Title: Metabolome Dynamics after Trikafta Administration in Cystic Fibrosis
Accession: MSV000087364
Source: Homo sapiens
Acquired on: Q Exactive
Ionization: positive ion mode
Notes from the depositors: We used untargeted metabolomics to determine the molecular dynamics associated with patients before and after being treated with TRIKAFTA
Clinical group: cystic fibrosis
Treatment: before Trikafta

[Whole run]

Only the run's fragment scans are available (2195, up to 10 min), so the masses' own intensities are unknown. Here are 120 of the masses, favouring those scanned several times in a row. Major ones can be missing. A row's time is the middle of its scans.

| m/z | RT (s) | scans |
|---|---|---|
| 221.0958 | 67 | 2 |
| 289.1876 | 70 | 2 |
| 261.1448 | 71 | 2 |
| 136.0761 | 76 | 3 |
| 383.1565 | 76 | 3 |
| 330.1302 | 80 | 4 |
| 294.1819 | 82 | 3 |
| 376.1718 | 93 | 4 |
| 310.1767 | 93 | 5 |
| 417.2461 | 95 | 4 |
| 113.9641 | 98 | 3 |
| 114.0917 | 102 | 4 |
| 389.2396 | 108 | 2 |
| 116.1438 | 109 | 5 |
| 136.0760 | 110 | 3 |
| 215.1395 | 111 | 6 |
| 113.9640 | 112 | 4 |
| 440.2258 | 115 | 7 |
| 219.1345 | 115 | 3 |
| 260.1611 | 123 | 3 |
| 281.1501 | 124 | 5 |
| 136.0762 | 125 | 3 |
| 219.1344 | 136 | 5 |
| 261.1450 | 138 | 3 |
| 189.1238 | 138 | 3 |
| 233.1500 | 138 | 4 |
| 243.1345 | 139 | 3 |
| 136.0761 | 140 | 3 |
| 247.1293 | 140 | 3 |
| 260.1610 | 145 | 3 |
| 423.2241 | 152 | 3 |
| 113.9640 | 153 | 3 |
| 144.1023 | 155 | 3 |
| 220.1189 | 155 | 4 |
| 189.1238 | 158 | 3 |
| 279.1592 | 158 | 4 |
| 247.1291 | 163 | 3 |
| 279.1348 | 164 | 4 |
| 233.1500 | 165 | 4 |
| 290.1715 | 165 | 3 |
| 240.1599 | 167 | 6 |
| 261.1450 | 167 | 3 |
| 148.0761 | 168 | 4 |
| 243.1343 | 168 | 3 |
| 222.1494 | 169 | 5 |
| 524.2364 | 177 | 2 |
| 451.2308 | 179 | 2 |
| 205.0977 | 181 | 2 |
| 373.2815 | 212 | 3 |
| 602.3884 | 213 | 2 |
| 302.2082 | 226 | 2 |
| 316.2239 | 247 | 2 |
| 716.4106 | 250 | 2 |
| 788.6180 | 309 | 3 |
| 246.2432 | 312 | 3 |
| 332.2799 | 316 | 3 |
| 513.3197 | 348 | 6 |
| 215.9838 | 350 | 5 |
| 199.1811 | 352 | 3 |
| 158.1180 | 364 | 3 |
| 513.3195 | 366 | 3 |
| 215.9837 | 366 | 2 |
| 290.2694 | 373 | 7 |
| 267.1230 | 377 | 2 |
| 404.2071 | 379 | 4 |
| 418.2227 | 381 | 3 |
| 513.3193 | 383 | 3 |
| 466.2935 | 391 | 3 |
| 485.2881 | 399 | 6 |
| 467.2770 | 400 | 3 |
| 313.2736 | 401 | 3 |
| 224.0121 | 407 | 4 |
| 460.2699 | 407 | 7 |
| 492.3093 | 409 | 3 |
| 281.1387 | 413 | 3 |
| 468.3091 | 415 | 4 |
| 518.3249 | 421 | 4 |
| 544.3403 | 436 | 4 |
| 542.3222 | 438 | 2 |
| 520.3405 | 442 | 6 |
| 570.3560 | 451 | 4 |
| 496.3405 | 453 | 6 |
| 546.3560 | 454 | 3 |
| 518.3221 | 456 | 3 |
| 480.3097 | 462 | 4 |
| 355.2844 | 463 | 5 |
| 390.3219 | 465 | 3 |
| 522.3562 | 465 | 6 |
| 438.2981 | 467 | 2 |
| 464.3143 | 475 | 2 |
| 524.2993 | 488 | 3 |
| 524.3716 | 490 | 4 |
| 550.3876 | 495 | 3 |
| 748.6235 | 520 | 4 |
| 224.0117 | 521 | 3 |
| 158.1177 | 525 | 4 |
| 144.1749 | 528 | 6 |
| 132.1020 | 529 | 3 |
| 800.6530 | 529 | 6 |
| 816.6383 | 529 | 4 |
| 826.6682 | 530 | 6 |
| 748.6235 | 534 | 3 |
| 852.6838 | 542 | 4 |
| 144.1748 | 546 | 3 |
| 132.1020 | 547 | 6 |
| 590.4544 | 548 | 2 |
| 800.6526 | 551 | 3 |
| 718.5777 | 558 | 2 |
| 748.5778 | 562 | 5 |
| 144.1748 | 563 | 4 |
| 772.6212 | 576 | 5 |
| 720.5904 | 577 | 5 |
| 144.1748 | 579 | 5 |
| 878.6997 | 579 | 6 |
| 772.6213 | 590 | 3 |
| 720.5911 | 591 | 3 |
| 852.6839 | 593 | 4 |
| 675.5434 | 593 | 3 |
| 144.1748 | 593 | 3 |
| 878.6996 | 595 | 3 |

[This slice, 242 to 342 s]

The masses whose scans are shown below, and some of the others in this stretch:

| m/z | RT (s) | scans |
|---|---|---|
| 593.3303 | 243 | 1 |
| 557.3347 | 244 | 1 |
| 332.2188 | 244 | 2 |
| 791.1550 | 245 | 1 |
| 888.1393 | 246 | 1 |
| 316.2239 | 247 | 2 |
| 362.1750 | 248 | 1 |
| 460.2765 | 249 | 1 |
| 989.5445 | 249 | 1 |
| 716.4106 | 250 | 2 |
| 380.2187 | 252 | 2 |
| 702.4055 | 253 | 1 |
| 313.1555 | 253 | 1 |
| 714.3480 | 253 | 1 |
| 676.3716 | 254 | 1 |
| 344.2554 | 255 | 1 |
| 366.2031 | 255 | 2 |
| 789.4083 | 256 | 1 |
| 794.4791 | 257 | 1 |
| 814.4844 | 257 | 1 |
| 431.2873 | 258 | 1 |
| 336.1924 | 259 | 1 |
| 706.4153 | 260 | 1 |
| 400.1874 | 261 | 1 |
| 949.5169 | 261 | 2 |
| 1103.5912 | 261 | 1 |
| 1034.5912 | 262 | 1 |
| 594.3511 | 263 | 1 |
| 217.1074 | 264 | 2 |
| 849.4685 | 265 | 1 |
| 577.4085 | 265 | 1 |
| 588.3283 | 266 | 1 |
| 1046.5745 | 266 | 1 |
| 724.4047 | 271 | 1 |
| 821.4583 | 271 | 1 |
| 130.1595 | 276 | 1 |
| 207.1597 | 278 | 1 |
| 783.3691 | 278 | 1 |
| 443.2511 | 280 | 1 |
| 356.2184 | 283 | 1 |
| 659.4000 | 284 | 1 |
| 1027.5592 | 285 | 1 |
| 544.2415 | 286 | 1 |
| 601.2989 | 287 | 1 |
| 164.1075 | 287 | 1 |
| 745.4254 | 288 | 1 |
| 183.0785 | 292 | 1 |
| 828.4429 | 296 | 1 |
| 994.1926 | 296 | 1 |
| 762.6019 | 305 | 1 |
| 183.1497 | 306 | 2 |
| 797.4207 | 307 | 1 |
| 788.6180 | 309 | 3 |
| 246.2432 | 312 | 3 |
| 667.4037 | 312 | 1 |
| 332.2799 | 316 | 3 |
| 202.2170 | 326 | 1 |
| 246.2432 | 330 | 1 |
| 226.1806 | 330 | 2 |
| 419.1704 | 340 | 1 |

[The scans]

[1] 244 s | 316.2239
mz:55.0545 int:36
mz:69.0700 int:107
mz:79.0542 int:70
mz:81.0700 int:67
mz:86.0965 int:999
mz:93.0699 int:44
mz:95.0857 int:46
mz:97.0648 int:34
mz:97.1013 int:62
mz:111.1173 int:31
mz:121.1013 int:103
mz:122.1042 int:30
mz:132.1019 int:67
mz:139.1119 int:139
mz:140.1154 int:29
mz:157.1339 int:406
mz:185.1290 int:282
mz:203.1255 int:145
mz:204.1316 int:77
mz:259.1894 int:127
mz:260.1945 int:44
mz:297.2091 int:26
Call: C15H30N3O4+; most likely C15H29N3O4 as [M+H]+. No structure assigned. Confidence 0.83.
Assigned peaks: 69.0700 C5H9+; 79.0542 C6H7+; 81.0700 C6H9+; 86.0965 C5H12N+; 93.0699 C7H9+; 95.0857 C7H11+; 97.1013 C7H13+; 121.1013 C9H13+; 132.1019 C6H14NO2+; 139.1119 C9H15O+; 157.1339 C8H17N2O+; 185.1290 C9H17N2O2+

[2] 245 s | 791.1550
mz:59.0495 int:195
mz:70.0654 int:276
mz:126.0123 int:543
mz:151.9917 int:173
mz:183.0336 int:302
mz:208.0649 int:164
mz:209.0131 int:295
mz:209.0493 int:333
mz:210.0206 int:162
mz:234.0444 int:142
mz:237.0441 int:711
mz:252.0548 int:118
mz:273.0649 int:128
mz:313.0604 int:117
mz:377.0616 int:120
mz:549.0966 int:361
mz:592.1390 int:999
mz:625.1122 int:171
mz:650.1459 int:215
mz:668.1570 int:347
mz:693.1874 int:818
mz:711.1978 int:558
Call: Precursor loses SO3 to 711.1978. Small ions: 70.0654 C4H8N+, 59.0495 C3H7O+. Often a marker: 70.0654 (proline immonium); isomers are possible. No confident formula. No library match.

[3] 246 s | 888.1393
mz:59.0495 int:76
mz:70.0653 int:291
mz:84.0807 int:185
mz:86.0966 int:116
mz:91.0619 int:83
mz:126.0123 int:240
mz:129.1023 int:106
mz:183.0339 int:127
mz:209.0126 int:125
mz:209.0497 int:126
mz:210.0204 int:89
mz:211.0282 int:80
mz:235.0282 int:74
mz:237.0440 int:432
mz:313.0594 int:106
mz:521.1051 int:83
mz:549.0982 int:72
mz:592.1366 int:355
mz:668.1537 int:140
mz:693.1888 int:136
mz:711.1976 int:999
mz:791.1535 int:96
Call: Small ions: 129.1023 C6H13N2O+, 86.0966 C5H12N+, 84.0807 C5H10N+, 70.0653 C4H8N+, 59.0495 C3H7O+. Often a marker: 84.0807 (lysine or pipecolate immonium), 70.0653 (proline immonium); isomers are possible. No confident formula. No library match.

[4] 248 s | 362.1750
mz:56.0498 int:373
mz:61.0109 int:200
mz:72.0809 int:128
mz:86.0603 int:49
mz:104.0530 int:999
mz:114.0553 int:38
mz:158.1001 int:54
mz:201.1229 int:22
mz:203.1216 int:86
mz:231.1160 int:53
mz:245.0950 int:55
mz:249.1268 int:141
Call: C15H28N3O5S+; most likely C15H27N3O5S as [M+H]+. No structure assigned. Confidence 0.99.
Assigned peaks: 56.0498 C3H6N+; 61.0109 C2H5S+; 72.0809 C4H10N+; 86.0603 C4H8NO+; 104.0530 C4H10NS+; 158.1001 C8H16NS+; 203.1216 C9H19N2OS+; 231.1160 C10H19N2O2S+; 245.0950 C10H17N2O3S+; 249.1268 C10H21N2O3S+
Possible structures for C15H27N3O5S [M+H]+ (probability): CSCCC(NC(=O)C(C)NC(C)=O)C(=O)NC(C(=O)O)C(C)C (in silico) (0.15); something else (0.85)

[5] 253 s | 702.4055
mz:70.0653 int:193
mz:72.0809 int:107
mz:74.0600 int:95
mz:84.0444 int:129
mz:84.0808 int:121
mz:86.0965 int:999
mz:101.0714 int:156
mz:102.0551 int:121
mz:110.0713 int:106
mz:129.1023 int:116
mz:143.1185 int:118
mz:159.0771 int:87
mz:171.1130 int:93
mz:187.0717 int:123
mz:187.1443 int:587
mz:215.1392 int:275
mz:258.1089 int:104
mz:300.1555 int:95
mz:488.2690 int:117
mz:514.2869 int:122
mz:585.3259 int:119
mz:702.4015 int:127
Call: C31H56N7O11+; most likely C31H55N7O11 as [M+H]+. No structure assigned. Confidence 0.97. Likely class: Carboxylic acids and derivatives.
Assigned peaks: 70.0653 C4H8N+; 72.0809 C4H10N+; 74.0600 C3H8NO+; 84.0444 C4H6NO+; 84.0808 C5H10N+; 86.0965 C5H12N+; 101.0714 C4H9N2O+; 102.0551 C4H8NO2+; 110.0713 C5H8N3+; 129.1023 C6H13N2O+; 143.1185 C7H15N2O+; 159.0771 C6H11N2O3+; 171.1130 C8H15N2O2+; 187.0717 C7H11N2O4+; 187.1443 C9H19N2O2+; 215.1392 C10H19N2O3+; 300.1555 C13H22N3O5+; 488.2690 C16H38N7O10+; 514.2869 C23H40N5O8+; 702.4015 C31H56N7O11+ (precursor)

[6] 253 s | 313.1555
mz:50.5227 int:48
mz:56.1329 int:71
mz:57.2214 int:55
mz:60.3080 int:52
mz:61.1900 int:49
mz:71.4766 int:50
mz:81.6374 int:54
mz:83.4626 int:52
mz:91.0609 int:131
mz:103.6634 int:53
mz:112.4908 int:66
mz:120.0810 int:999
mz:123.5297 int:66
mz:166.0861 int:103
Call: [M+H]+ of C18H20N2O3; a weak lead is Phe-Phe, NC(Cc1ccccc1)C(=O)NC(Cc1ccccc1)C(=O)O or something close to it. Confidence 0.62.
Assigned peaks: 120.0810 C8H10N+; 166.0861 C9H12NO2+
Possible structures for C18H20N2O3 [M+H]+ (probability): Phe-Phe, NC(Cc1ccccc1)C(=O)NC(Cc1ccccc1)C(=O)O (0.44); Cc1ccc(NC(=O)NC(Cc2ccccc2)C(=O)O)cc1C (0.10); Cc1cccc(NC(=O)NC(Cc2ccccc2)C(=O)O)c1C (0.04); something else (0.42)

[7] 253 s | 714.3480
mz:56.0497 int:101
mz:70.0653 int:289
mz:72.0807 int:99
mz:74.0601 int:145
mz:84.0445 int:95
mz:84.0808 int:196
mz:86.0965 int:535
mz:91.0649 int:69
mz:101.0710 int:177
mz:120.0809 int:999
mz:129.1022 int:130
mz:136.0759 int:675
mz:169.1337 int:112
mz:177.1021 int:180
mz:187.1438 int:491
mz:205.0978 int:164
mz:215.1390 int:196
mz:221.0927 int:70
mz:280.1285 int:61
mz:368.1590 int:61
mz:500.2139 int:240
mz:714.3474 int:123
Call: C34H48N7O10+; most likely C34H47N7O10 as [M+H]+. No structure assigned. Confidence 0.97. Likely class: Polypeptides.
Assigned peaks: 56.0497 C3H6N+; 70.0653 C4H8N+; 72.0807 C4H10N+; 74.0601 C3H8NO+; 84.0445 C4H6NO+; 84.0808 C5H10N+; 86.0965 C5H12N+; 101.0710 C4H9N2O+; 120.0809 C8H10N+; 129.1022 C6H13N2O+; 136.0759 C8H10NO+; 169.1337 C9H17N2O+; 177.1021 C10H13N2O+; 187.1438 C9H19N2O2+; 205.0978 C11H13N2O2+; 215.1390 C10H19N2O3+; 221.0927 C11H13N2O3+; 280.1285 C13H18N3O4+; 500.2139 C24H30N5O7+; 714.3474 C34H48N7O10+ (precursor)
Possible structures for C34H47N7O10 [M+H]+ (probability): CC(C)CC(NC(=O)C(N)C(C)O)C(=O)NC(Cc1ccc(O)cc1)C(=O)NCC(=O)NC(Cc1ccccc1)C(=O)NC(CC(N)=O)C(=O)O (in silico) (0.17); something else (0.83)

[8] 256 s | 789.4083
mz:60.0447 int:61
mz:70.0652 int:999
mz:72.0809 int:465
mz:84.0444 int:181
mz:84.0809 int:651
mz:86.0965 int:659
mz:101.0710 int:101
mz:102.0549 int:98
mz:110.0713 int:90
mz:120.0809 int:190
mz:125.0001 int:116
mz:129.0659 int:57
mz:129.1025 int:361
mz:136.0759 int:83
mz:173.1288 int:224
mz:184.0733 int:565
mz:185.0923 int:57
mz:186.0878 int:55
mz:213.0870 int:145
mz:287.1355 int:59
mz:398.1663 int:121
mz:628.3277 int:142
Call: Small ions: 173.1288 C8H17N2O2+, 136.0759 C8H10NO+, 129.1025 C6H13N2O+, 129.0659 C5H9N2O2+, 120.0809 C8H10N+, 110.0713 C5H8N3+, 102.0549 C4H8NO2+, 101.0710 C4H9N2O+, 86.0965 C5H12N+, 84.0809 C5H10N+, 84.0444 C4H6NO+, 72.0809 C4H10N+, 70.0652 C4H8N+, 60.0447 C2H6NO+. Often a marker: 120.0809 (phenylalanine immonium), 84.0809 (lysine or pipecolate immonium), 84.0444 (glutamate or glutamine fragment); isomers are possible. No confident formula. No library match.

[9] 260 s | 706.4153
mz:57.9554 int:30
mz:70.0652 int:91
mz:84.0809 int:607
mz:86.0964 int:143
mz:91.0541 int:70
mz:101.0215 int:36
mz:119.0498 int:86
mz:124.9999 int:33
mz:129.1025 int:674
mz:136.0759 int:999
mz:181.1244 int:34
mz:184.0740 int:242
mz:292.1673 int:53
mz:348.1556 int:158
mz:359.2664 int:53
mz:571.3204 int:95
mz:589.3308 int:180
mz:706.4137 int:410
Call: Small ions: 136.0759 C8H10NO+, 129.1025 C6H13N2O+, 91.0541 C7H7+, 86.0964 C5H12N+, 84.0809 C5H10N+, 70.0652 C4H8N+. Often a marker: 136.0759 (tyrosine immonium), 84.0809 (lysine or pipecolate immonium); isomers are possible. No confident formula. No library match.

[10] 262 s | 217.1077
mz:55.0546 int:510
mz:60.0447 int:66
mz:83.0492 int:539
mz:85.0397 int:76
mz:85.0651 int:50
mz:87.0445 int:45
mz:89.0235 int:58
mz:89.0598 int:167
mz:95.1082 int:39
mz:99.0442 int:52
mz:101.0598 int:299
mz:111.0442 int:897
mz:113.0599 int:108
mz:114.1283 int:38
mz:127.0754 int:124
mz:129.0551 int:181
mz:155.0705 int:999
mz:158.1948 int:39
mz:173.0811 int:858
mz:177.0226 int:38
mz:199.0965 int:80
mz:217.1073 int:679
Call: Ion formula C10H17O5+; adduct and structure open. Confidence 0.90.
Assigned peaks: 55.0546 C4H7+; 83.0492 C5H7O+; 85.0651 C5H9O+; 87.0445 C4H7O2+; 89.0235 C3H5O3+; 89.0598 C4H9O2+; 99.0442 C5H7O2+; 101.0598 C5H9O2+; 111.0442 C6H7O2+; 113.0599 C6H9O2+; 127.0754 C7H11O2+ (loss of C3H6O3); 129.0551 C6H9O3+ (loss of C4H8O2); 155.0705 C8H11O3+ (loss of C2H6O2); 173.0811 C8H13O4+ (loss of C2H4O); 199.0965 C10H15O4+ (loss of H2O); 217.1073 C10H17O5+ (precursor)

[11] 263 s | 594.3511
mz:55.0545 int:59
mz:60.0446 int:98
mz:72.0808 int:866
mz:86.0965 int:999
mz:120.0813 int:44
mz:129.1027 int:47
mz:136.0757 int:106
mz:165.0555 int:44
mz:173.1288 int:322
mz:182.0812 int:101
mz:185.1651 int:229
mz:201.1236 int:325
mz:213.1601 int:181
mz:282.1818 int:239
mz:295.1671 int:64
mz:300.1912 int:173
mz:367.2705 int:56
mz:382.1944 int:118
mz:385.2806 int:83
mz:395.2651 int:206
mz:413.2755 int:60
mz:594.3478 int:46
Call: C29H48N5O8+; most likely C29H47N5O8 as [M+H]+. No structure assigned. Confidence 0.99.
Assigned peaks: 55.0545 C4H7+; 60.0446 C2H6NO+; 72.0808 C4H10N+; 86.0965 C5H12N+; 120.0813 C8H10N+; 129.1027 C6H13N2O+; 136.0757 C8H10NO+; 165.0555 C9H9O3+; 173.1288 C8H17N2O2+; 182.0812 C9H12NO3+; 185.1651 C10H21N2O+; 201.1236 C9H17N2O3+; 213.1601 C11H21N2O2+; 282.1818 C14H24N3O3+; 300.1912 C14H26N3O4+; 382.1944 C13H28N5O8+; 385.2806 C19H37N4O4+; 413.2755 C20H37N4O5+; 594.3478 C29H48N5O8+ (precursor)

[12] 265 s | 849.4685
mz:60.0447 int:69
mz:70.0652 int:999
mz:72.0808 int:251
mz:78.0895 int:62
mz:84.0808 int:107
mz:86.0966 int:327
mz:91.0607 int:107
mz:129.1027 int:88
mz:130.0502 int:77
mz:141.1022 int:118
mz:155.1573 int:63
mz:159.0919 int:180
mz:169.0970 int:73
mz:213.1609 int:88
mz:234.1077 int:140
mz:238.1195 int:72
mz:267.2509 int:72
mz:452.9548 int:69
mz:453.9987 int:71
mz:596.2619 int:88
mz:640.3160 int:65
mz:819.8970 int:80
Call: Small ions: 159.0919 C10H11N2+, 141.1022 C7H13N2O+, 130.0502 C5H8NO3+, 129.1027 C6H13N2O+, 86.0966 C5H12N+, 84.0808 C5H10N+, 72.0808 C4H10N+, 70.0652 C4H8N+, 60.0447 C2H6NO+. Often a marker: 159.0919 (tryptophan immonium), 86.0966 (leucine or isoleucine immonium), 70.0652 (proline immonium); isomers are possible. No confident formula. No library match.

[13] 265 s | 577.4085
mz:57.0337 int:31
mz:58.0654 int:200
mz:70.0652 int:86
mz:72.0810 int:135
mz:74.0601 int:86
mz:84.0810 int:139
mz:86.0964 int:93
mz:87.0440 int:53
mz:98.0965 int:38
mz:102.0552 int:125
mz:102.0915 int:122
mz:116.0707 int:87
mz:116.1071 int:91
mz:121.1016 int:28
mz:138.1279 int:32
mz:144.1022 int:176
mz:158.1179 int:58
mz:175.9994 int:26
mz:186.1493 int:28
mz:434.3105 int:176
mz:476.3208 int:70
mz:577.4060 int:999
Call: C29H57N2O9+; most likely C29H56N2O9 as [M+H]+. No structure assigned. Confidence 0.94.
Assigned peaks: 57.0337 C3H5O+; 58.0654 C3H8N+; 70.0652 C4H8N+; 72.0810 C4H10N+; 74.0601 C3H8NO+; 84.0810 C5H10N+; 86.0964 C5H12N+; 87.0440 C4H7O2+; 98.0965 C6H12N+; 102.0552 C4H8NO2+; 102.0915 C5H12NO+; 116.0707 C5H10NO2+; 116.1071 C6H14NO+; 121.1016 C9H13+; 138.1279 C9H16N+; 144.1022 C7H14NO2+; 158.1179 C8H16NO2+; 186.1493 C10H20NO2+; 434.3105 C22H44NO7+; 476.3208 C24H46NO8+; 577.4060 C29H57N2O9+ (precursor)
Possible structures for C29H56N2O9 [M+H]+ (probability): CCC1OC(=O)C(C)C(O)C(C)C(OC2OC(C)CC(NC)C2O)C(C)(O)CC(C)CN(C)C(C)C(O)C1(C)O (0.16); CCC1OC(=O)C(C)C(OC2CC(NC)C(O)C(C)O2)C(C)C(O)C(C)(O)CC(C)CN(C)C(C)C(O)C1(C)O (0.05); something else (0.79)

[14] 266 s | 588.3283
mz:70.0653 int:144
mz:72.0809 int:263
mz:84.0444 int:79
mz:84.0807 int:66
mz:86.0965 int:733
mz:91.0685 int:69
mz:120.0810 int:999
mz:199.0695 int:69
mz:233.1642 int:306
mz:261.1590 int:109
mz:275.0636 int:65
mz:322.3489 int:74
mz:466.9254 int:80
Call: Small ions: 120.0810 C8H10N+, 86.0965 C5H12N+, 84.0807 C5H10N+, 84.0444 C4H6NO+, 72.0809 C4H10N+, 70.0653 C4H8N+. Often a marker: 120.0810 (phenylalanine immonium), 86.0965 (leucine or isoleucine immonium); isomers are possible. Candidate ion formulas, none certain: C31H46N3O8+, score 0.13. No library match.

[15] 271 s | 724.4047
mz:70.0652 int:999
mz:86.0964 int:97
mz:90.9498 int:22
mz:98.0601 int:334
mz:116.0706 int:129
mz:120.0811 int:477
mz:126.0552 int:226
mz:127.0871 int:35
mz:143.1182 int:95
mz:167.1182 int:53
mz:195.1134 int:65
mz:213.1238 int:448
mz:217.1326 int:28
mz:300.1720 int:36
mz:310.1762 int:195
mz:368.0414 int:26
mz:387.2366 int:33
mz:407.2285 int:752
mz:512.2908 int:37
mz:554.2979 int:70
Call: C37H54N7O8+; most likely C37H53N7O8 as [M+H]+. No structure assigned. Confidence 0.97. Likely class: Polypeptides.
Assigned peaks: 70.0652 C4H8N+; 86.0964 C5H12N+; 98.0601 C5H8NO+; 116.0706 C5H10NO2+; 120.0811 C8H10N+; 126.0552 C6H8NO2+; 143.1182 C7H15N2O+; 167.1182 C9H15N2O+; 195.1134 C10H15N2O2+; 213.1238 C10H17N2O3+; 310.1762 C15H24N3O4+; 407.2285 C20H31N4O5+; 554.2979 C29H40N5O6+

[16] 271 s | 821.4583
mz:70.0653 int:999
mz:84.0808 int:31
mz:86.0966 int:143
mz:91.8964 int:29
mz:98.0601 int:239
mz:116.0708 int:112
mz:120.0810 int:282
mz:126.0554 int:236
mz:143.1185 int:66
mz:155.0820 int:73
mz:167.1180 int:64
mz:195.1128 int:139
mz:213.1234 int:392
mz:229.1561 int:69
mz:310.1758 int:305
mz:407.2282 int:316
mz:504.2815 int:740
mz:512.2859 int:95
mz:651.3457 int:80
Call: C42H61N8O9+; most likely C42H60N8O9 as [M+H]+. No structure assigned. Confidence 0.83. Likely class: Polypeptides.
Assigned peaks: 70.0653 C4H8N+; 86.0966 C5H12N+; 98.0601 C5H8NO+; 116.0708 C5H10NO2+; 120.0810 C8H10N+; 126.0554 C6H8NO2+; 143.1185 C7H15N2O+; 155.0820 C7H11N2O2+; 167.1180 C9H15N2O+; 195.1128 C10H15N2O2+; 213.1234 C10H17N2O3+; 310.1758 C15H24N3O4+; 504.2815 C25H38N5O6+

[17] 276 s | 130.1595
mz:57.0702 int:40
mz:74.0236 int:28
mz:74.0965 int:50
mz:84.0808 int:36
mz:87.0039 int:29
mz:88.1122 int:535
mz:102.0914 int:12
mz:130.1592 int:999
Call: Ion formula C8H20N+; adduct and structure open. Confidence 1.00. Likely class: Organonitrogen compounds.
Assigned peaks: 57.0702 C4H9+ (loss of C4H11N); 74.0965 C4H12N+ (loss of C4H8); 88.1122 C5H14N+ (loss of C3H6); 130.1592 C8H20N+ (precursor)

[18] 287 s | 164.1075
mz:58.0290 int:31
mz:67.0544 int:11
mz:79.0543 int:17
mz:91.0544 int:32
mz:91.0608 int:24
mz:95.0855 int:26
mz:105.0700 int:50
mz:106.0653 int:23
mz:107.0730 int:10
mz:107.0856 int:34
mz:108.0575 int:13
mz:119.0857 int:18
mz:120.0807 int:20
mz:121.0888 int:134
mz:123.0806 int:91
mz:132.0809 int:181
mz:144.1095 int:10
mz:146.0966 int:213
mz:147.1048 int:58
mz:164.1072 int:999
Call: Ion formula C10H14NO+; adduct and structure open. Confidence 1.00. Likely class: Benzene and substituted derivatives.
Assigned peaks: 58.0290 C2H4NO+; 67.0544 C5H7+ (loss of C5H7NO); 79.0543 C6H7+ (loss of C4H7NO); 91.0544 C7H7+ (loss of C3H7NO); 95.0855 C7H11+ (loss of C3H3NO); 105.0700 C8H9+ (loss of C2H5NO); 106.0653 C7H8N+ (loss of C3H6O); 107.0856 C8H11+ (loss of C2H3NO); 119.0857 C9H11+ (loss of CH3NO); 120.0807 C8H10N+ (loss of C2H4O); 121.0888 C8H11N+•; 123.0806 C8H11O+ (loss of C2H3N); 132.0809 C9H10N+ (loss of CH4O); 146.0966 C10H12N+ (loss of H2O); 147.1048 C10H13N+•; 164.1072 C10H14NO+ (precursor)

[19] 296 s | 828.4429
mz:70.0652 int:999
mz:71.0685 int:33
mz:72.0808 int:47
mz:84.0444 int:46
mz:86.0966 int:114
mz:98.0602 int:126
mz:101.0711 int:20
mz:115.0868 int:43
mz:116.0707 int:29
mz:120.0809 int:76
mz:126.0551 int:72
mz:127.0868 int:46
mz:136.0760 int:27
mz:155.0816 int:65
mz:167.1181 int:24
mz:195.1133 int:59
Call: Small ions: 155.0816 C7H11N2O2+, 126.0551 C6H8NO2+, 120.0809 C8H10N+, 98.0602 C5H8NO+, 86.0966 C5H12N+, 70.0652 C4H8N+. Often a marker: 70.0652 (proline immonium); isomers are possible. No confident formula. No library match.

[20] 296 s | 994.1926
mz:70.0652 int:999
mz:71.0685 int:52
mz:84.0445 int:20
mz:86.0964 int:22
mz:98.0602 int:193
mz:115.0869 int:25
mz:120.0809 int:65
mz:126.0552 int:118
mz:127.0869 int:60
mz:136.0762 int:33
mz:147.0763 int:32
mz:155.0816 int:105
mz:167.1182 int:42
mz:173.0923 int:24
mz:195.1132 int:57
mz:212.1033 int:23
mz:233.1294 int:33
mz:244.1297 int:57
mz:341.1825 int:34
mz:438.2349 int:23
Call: Small ions: 155.0816 C7H11N2O2+, 127.0869 C6H11N2O+, 126.0552 C6H8NO2+, 120.0809 C8H10N+, 98.0602 C5H8NO+, 70.0652 C4H8N+. Often a marker: 70.0652 (proline immonium); isomers are possible. No confident formula. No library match.

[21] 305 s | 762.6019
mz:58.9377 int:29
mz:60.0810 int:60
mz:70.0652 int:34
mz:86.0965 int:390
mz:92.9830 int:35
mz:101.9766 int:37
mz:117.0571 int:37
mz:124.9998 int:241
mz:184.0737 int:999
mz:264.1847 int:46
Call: phosphatidylcholine; PC 34:0; C42H84NO8P; [M+H]+. Sum composition; the individual chains are not resolved.
Assigned peaks: 60.0810 C3H10N+; 86.0965 C5H12N+; 124.9998 C2H6O4P+; 184.0737 C5H15NO4P+

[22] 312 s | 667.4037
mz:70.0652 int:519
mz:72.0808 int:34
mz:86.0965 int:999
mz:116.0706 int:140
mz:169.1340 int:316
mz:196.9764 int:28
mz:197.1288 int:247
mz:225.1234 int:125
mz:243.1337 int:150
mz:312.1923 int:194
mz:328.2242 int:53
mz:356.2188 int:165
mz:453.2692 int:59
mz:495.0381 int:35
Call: Small ions: 169.1340 C9H17N2O+, 116.0706 C5H10NO2+, 86.0965 C5H12N+, 70.0652 C4H8N+. Often a marker: 86.0965 (leucine or isoleucine immonium), 70.0652 (proline immonium); isomers are possible. Candidate ion formulas, none certain: C32H55N6O9+, score 0.09. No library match.

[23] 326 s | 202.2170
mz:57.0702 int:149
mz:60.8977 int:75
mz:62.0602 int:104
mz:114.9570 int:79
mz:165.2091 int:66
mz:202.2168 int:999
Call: Ion formula C12H28NO+; adduct and structure open. Confidence 0.98.
Assigned peaks: 57.0702 C4H9+; 62.0602 C2H8NO+; 202.2168 C12H28NO+ (precursor)
Possible structures for C12H27NO [M+H]+ (probability): 2-(8-methylnonoxy)ethanamine, CC(C)CCCCCCCOCCN (0.10); 2-(7-methylnonoxy)ethanamine, CCC(C)CCCCCCOCCN (0.04); something else (0.86)

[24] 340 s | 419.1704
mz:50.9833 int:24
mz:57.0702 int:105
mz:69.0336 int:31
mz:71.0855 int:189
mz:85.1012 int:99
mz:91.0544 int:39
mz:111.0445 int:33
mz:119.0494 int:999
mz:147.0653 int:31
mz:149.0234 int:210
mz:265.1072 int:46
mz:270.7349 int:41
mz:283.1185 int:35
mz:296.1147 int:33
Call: Best ion formula, uncertain: C22H27O8+. Another ion of the same compound would help confirm this. Confidence 0.70.
Assigned peaks: 57.0702 C4H9+; 71.0855 C5H11+; 85.1012 C6H13+; 119.0494 C8H7O+; 149.0234 C8H5O3+; 265.1072 C14H17O5+

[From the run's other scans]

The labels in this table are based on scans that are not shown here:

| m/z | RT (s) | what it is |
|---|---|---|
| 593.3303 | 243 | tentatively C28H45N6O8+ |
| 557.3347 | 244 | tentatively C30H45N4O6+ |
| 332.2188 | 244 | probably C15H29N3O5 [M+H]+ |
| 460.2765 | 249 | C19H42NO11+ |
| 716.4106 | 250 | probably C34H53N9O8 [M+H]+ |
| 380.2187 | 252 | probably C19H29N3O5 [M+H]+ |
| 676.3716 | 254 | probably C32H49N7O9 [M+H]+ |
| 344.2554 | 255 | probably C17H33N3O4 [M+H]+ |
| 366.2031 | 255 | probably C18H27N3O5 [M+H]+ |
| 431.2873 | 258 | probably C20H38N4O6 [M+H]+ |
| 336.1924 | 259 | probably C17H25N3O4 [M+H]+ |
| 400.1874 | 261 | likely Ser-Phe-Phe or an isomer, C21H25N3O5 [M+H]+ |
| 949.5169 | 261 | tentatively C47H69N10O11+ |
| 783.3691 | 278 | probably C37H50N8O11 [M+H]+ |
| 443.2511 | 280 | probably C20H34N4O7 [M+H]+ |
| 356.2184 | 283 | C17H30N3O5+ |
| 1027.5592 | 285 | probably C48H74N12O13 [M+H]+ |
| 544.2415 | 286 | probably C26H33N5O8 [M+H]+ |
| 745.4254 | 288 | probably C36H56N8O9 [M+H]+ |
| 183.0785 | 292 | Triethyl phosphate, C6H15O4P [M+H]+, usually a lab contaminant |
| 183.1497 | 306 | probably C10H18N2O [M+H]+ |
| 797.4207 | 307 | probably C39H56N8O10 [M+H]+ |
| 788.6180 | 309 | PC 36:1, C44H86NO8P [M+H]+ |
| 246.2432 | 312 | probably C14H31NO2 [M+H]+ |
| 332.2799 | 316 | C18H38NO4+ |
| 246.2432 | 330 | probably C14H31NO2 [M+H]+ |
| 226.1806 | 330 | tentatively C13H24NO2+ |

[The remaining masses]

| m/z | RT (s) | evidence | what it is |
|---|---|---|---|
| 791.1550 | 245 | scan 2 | unknown |
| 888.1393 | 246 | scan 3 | unknown |
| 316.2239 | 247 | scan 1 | probably C15H29N3O4 [M+H]+ |
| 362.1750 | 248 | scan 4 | probably C15H27N3O5S [M+H]+ |
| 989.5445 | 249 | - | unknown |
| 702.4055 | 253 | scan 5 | probably C31H55N7O11 [M+H]+ |
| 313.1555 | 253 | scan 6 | tentatively Phe-Phe or an isomer, C18H20N2O3 [M+H]+ |
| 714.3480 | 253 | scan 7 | probably C34H47N7O10 [M+H]+ |
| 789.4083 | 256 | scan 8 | unknown |
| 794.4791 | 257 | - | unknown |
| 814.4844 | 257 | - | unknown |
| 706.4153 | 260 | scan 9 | unknown |
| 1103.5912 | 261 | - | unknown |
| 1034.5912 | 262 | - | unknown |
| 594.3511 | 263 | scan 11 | probably C29H47N5O8 [M+H]+ |
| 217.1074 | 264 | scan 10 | C10H17O5+ |
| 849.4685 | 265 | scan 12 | unknown |
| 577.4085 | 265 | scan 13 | probably C29H56N2O9 [M+H]+ |
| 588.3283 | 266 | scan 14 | unknown |
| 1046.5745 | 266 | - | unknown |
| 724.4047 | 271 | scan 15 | probably C37H53N7O8 [M+H]+ |
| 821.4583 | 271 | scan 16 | probably C42H60N8O9 [M+H]+ |
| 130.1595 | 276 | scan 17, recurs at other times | C8H20N+ (perhaps background, or a peak's tail) |
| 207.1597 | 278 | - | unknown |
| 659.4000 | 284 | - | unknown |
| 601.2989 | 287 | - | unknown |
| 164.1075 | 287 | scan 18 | C10H14NO+ |
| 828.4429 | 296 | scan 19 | unknown |
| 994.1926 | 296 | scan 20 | unknown |
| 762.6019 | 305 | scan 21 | PC 34:0, C42H84NO8P [M+H]+ |
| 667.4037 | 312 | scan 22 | unknown |
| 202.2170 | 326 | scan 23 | C12H28NO+ |
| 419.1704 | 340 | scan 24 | tentatively C22H27O8+ |